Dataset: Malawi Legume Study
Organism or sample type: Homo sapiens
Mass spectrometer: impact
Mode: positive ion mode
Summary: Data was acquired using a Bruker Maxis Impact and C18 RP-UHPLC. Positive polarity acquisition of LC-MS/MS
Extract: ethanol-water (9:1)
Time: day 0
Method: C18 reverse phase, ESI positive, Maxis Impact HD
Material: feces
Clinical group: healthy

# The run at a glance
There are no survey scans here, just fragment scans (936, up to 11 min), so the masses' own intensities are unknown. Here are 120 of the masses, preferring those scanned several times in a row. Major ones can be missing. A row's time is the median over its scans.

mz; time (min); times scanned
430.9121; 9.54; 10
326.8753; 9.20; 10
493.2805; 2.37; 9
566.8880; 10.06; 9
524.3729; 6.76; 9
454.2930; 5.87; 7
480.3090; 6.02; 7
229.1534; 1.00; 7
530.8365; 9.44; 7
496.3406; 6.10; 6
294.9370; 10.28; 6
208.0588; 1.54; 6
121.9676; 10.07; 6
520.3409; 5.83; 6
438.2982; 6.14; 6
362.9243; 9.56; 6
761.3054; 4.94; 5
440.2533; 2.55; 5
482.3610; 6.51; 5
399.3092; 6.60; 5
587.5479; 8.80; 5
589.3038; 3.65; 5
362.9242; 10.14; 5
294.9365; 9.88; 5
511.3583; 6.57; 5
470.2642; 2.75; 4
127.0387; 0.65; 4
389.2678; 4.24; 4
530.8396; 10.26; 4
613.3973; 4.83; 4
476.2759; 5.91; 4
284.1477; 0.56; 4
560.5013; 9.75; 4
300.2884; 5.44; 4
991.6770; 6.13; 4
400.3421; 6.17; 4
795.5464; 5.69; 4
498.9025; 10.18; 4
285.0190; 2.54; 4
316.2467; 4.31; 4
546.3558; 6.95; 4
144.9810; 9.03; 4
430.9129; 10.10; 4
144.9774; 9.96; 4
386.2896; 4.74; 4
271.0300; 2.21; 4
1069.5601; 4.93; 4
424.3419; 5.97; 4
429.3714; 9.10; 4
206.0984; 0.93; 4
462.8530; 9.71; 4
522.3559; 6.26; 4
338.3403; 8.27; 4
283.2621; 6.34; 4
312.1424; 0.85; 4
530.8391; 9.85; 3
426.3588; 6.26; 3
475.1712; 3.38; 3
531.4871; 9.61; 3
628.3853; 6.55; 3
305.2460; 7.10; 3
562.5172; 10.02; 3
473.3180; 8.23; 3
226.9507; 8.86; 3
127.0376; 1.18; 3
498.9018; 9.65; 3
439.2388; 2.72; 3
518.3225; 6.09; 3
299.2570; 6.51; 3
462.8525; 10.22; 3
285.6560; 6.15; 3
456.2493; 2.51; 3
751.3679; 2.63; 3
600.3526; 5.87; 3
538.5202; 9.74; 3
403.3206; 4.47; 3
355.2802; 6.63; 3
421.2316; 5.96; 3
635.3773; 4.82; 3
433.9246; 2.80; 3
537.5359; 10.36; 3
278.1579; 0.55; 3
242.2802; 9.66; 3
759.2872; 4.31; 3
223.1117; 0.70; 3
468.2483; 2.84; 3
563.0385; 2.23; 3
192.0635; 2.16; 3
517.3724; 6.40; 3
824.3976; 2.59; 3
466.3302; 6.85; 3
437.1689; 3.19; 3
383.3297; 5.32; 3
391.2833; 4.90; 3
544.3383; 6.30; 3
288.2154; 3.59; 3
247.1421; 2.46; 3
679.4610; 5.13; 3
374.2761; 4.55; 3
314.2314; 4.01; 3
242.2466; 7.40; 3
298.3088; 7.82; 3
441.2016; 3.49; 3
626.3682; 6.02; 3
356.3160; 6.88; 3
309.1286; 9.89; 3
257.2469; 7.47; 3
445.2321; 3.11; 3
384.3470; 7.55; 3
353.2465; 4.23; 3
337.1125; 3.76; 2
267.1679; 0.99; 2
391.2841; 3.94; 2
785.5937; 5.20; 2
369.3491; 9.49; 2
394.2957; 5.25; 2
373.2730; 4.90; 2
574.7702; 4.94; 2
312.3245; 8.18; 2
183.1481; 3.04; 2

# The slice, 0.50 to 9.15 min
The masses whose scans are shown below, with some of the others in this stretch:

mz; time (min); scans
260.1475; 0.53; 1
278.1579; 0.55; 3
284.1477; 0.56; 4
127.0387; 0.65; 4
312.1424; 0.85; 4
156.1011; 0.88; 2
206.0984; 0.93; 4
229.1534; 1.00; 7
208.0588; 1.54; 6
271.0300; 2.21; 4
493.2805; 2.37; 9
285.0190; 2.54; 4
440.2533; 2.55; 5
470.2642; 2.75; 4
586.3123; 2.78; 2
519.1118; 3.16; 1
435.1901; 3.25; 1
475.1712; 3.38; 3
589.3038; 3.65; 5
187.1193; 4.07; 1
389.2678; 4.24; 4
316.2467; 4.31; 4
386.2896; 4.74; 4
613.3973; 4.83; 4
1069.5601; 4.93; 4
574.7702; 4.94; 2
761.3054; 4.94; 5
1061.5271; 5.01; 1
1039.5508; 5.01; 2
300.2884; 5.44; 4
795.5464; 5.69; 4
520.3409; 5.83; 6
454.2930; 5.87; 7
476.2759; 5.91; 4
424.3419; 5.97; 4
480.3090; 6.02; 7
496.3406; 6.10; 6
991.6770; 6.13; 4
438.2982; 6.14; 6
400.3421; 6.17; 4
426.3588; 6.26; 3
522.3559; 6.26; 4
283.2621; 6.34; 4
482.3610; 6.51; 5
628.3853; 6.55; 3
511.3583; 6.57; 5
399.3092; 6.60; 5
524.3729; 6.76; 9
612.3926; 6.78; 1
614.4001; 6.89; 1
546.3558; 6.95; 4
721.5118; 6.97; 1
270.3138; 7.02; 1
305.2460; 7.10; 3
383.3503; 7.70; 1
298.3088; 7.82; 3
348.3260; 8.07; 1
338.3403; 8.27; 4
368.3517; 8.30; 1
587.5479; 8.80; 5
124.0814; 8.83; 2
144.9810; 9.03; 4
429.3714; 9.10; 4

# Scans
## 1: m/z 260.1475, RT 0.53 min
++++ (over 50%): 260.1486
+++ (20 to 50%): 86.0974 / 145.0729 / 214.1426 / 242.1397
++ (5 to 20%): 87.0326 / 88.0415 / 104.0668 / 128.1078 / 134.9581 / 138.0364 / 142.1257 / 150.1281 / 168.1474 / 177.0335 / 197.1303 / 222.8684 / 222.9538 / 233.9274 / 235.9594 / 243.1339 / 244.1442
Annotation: Losses from the precursor: CH2O2 to 214.1426. Ion formula probably C12H22NO5+. This scan alone may not settle the call.

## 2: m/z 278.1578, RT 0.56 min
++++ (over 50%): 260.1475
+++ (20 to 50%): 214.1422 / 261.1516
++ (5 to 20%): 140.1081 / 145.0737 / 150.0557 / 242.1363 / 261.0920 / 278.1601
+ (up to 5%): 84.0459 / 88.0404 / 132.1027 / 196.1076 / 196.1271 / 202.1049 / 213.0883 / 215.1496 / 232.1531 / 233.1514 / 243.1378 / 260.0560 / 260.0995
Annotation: Losses from the precursor: H2O to 260.1475, 2 H2O to 242.1363, CH2O2 + H2O to 214.1422. Ion formula probably C12H24NO6+. This scan alone may not settle the call.

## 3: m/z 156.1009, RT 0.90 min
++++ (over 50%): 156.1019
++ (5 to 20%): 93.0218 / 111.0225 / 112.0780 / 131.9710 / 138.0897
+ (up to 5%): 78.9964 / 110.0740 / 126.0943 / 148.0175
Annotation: Losses from the precursor: H2O to 138.0897. Ion formula probably C8H14NO2+. This scan alone may not settle the call.

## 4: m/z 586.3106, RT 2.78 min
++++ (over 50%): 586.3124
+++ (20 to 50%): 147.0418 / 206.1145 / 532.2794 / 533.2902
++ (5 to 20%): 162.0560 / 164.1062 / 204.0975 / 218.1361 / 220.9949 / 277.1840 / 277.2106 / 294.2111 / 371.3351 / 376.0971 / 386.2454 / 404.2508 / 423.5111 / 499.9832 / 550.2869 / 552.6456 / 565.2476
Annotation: Losses from the precursor: 2 H2O to 550.2869, 3 H2O to 532.2794.

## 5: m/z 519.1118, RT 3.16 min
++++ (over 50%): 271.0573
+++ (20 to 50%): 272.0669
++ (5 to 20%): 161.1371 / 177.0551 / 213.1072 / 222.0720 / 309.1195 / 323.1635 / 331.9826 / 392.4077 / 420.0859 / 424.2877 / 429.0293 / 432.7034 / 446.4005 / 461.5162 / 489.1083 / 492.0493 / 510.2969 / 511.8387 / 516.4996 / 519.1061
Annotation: Ion formula C24H23O13+; adduct and structure open. This scan alone may not settle the call. Some main peaks are unassigned, so the spectrum may be mixed.

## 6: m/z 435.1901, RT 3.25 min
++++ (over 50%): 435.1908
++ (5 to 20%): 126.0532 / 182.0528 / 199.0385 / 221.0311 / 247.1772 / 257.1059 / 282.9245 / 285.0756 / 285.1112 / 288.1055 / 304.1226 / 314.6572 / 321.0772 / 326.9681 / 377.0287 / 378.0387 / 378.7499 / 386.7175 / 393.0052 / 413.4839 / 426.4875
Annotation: Ion formula probably C23H28N2NaO5+. This ion alone may not settle the call.

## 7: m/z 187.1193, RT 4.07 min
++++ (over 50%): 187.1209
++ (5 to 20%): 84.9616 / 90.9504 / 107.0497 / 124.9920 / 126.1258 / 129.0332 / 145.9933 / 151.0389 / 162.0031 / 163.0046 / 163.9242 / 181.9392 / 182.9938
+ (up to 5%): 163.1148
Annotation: Ion formula probably C10H16N2Na+. This ion alone may not settle the call.

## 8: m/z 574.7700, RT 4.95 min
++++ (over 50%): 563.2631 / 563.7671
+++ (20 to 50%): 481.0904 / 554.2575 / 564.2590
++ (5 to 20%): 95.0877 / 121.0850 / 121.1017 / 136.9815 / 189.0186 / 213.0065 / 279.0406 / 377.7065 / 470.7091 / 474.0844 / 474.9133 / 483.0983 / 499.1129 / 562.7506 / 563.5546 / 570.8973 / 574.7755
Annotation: Fragments with one fitting formula: 121.1017 C9H13+, 121.0850 C5H13O3+.

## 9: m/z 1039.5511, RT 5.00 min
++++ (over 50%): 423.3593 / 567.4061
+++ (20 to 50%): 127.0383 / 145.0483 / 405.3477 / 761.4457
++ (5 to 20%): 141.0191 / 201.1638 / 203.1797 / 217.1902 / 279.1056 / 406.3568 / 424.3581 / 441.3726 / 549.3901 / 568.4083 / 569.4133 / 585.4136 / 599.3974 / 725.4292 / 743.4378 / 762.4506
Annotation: Likely 3-Rha(1-2)Ara(1-2)GluA-22-DDMP Soyasaponenol B (NMR), CC1=C(O)C(=O)CC(OC2CC(C)(C)CC3C4=CCC5C6(C)CCC(OC7OC(C(=O)O)C(O)C(O)C7OC7OCC(O)C(O)C7OC7OC(C)C(O)C(O)C7O)C(C)(CO)C6CCC5(C)C4(C)CCC23C)O1 or a close isomer (C53H82O20, [M+H]+). Likely class: Organooxygen compounds.

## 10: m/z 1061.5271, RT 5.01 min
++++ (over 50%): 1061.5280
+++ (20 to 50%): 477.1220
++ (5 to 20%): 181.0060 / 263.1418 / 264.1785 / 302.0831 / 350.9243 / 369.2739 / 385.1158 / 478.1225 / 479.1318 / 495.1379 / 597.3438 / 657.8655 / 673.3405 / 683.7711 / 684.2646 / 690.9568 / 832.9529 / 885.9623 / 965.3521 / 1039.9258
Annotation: Comes out with scan 9, and the two masses fit one molecule, C53H82O20, as [M+H]+ there and [M+Na]+ here. That would make the ion C53H82NaO20+.
Candidates for C53H82O20 [M+Na]+, with the chance of each:
3-Rha(1-2)Ara(1-2)GluA-22-DDMP Soyasaponenol B (NMR), CC1=C(O)C(=O)CC(OC2CC(C)(C)CC3C4=CCC5C6(C)CCC(OC7OC(C(=O)O)C(O)C(O)C7OC7OCC(O)C(O)C7OC7OC(C)C(O)C(O)C7O)C(C)(CO)C6CCC5(C)C4(C)CCC23C)O1: 0.18
something else: 0.82

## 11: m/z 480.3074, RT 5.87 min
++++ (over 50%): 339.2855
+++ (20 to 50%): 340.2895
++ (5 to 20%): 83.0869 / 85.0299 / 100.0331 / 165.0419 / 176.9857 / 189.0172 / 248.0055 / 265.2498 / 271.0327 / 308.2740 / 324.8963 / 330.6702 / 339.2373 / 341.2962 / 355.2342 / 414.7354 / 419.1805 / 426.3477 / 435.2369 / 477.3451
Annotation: Losses from the precursor: C2H8NO4P to 339.2855. Ion formula C23H47NO7P+; adduct and structure open.

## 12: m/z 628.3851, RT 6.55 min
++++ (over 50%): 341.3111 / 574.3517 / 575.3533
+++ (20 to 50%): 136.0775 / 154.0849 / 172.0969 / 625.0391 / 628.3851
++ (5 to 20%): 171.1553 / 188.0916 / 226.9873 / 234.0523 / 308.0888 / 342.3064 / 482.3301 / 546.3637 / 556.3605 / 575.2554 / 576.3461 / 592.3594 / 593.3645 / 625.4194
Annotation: Losses from the precursor: 3 H2O to 574.3517, C6H10O4 to 482.3301.

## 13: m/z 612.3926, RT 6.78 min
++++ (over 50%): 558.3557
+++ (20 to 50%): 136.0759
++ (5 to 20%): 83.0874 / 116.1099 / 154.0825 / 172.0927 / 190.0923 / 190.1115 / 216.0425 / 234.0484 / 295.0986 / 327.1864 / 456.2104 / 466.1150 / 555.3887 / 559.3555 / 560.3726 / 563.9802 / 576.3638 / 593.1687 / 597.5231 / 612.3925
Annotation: No annotation.

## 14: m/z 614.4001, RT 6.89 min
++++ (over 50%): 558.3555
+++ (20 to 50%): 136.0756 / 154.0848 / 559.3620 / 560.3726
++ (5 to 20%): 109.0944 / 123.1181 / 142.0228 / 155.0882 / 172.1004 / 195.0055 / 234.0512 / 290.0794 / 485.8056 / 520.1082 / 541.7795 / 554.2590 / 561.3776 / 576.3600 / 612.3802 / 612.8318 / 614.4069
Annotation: Fragments with one fitting formula: 123.1181 C9H15+.

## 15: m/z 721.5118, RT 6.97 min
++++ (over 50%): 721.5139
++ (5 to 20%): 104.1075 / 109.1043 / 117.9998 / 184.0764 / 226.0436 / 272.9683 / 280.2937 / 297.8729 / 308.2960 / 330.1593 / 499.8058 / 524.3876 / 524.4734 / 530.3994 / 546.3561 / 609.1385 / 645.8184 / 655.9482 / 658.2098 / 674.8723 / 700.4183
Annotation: Fragments with one fitting formula: 104.1075 C5H14NO+. Commonly read as 104.1075 (choline), though other structures fit.

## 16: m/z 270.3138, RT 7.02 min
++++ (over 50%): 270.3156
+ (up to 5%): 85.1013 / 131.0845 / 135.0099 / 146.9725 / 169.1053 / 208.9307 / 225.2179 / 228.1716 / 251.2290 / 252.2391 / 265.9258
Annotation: Ion formula probably C18H40N+. This scan alone may not settle the call.

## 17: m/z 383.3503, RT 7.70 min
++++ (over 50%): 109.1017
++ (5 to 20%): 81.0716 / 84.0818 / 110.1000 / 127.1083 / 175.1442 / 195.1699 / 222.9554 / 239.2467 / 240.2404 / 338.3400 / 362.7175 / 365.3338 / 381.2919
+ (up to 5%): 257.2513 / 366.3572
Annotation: Ion formula C24H47O3+; adduct and structure open. This scan alone may not settle the call.

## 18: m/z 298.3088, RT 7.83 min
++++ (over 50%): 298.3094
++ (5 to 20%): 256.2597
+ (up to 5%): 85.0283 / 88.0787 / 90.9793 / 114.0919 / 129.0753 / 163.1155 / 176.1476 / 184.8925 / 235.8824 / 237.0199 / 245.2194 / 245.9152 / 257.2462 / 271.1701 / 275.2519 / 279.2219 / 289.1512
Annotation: Ion formula C19H40NO+; adduct and structure open. This scan alone may not settle the call.

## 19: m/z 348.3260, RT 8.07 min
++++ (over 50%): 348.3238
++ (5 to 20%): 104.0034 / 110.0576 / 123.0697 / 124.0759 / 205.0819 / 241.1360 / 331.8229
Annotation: Ion formula probably C21H43NNaO+. This ion alone may not settle the call.

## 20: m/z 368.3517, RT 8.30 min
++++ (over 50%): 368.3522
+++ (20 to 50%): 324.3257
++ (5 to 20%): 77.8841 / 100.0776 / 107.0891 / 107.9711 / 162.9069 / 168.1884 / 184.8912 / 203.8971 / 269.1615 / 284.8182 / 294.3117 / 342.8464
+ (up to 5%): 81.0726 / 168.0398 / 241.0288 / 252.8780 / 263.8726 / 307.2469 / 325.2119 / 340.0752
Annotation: Ion formula probably C23H46NO2+.

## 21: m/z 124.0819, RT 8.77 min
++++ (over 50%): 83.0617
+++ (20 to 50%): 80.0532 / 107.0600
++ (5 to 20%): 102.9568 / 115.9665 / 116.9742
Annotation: Not annotated.

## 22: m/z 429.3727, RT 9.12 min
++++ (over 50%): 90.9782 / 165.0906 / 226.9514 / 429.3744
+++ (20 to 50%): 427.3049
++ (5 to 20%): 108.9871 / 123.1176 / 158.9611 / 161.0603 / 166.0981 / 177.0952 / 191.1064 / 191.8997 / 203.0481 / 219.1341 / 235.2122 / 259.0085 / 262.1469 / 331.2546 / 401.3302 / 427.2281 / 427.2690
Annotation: Ion formula C29H49O2+; adduct and structure open. This scan alone may not settle the call. Some main peaks are unassigned, so the spectrum may be mixed.

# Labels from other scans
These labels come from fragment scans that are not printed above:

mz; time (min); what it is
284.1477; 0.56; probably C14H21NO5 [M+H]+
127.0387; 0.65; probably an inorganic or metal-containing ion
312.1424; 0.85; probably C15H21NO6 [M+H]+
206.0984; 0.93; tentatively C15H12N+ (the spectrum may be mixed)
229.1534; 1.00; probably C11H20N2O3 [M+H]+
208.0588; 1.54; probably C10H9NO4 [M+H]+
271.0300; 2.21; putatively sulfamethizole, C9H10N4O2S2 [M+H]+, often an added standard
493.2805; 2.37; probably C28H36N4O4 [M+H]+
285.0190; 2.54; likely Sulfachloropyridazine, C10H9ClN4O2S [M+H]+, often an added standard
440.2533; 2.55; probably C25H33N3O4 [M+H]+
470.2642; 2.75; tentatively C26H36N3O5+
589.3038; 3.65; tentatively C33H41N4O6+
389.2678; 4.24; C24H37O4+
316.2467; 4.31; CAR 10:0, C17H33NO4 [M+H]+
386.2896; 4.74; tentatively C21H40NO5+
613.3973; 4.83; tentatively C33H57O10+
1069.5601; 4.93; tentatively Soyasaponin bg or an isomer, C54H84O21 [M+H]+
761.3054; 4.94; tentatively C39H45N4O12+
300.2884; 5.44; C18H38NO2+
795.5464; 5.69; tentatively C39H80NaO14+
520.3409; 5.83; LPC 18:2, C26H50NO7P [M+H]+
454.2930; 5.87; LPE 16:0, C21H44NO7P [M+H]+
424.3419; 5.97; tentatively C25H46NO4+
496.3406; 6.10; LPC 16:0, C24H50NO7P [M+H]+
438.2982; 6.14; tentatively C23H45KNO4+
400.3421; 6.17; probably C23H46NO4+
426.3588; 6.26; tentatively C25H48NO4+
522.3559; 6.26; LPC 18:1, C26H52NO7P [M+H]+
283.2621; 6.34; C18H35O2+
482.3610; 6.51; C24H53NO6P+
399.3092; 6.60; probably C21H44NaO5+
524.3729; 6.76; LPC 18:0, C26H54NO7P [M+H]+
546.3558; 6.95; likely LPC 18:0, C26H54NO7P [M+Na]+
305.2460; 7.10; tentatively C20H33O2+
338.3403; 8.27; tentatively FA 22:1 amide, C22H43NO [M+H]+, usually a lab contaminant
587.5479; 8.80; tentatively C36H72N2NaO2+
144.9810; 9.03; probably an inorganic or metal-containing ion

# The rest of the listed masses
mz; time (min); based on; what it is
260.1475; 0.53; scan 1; tentatively C12H22NO5+
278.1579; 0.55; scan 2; tentatively C12H24NO6+
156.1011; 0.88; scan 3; tentatively C8H14NO2+
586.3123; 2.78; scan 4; unknown
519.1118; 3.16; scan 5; probably C24H23O13+ (the spectrum may be mixed)
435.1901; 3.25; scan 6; tentatively C23H28N2NaO5+
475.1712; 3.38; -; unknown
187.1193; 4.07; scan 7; tentatively C10H16N2Na+
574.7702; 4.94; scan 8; unknown
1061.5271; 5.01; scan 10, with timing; probably [M+Na]+ of the molecule that gives 1039.5508 (C53H82O20)
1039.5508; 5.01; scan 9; likely 3-Rha(1-2)Ara(1-2)GluA-22-DDMP Soyasaponenol B (NMR) or an isomer, C53H82O20 [M+H]+
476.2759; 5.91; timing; probably [M+Na]+ of the molecule that gives 454.2930 (LPE 16:0)
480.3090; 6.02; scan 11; probably C23H47NO7P+
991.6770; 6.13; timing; probably [2M+H]+ of the molecule that gives 496.3406 (LPC 16:0)
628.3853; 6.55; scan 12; unknown
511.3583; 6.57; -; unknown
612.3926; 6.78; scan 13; unknown
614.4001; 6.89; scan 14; unknown
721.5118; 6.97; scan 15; unknown
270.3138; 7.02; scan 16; tentatively C18H40N+
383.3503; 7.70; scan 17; probably C24H47O3+
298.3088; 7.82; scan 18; probably C19H40NO+
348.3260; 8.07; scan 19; tentatively C21H43NNaO+
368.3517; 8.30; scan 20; tentatively C23H46NO2+
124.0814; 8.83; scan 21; unknown
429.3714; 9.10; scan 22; probably C29H49O2+ (the spectrum may be mixed)

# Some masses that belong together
- At 5.01 min, 2 masses probably come from one molecule, likely 3-Rha(1-2)Ara(1-2)GluA-22-DDMP Soyasaponenol B (NMR) or an isomer (C53H82O20): 1039.5508 [M+H]+ and 1061.5271 [M+Na]+.
- At 5.87 min, 2 masses probably come from one molecule, LPE 16:0 (C21H44NO7P): 454.2930 [M+H]+ and 476.2759 [M+Na]+.
- At 6.10 min, 2 masses probably come from one molecule, LPC 16:0 (C24H50NO7P): 496.3406 [M+H]+ and 991.6770 [2M+H]+.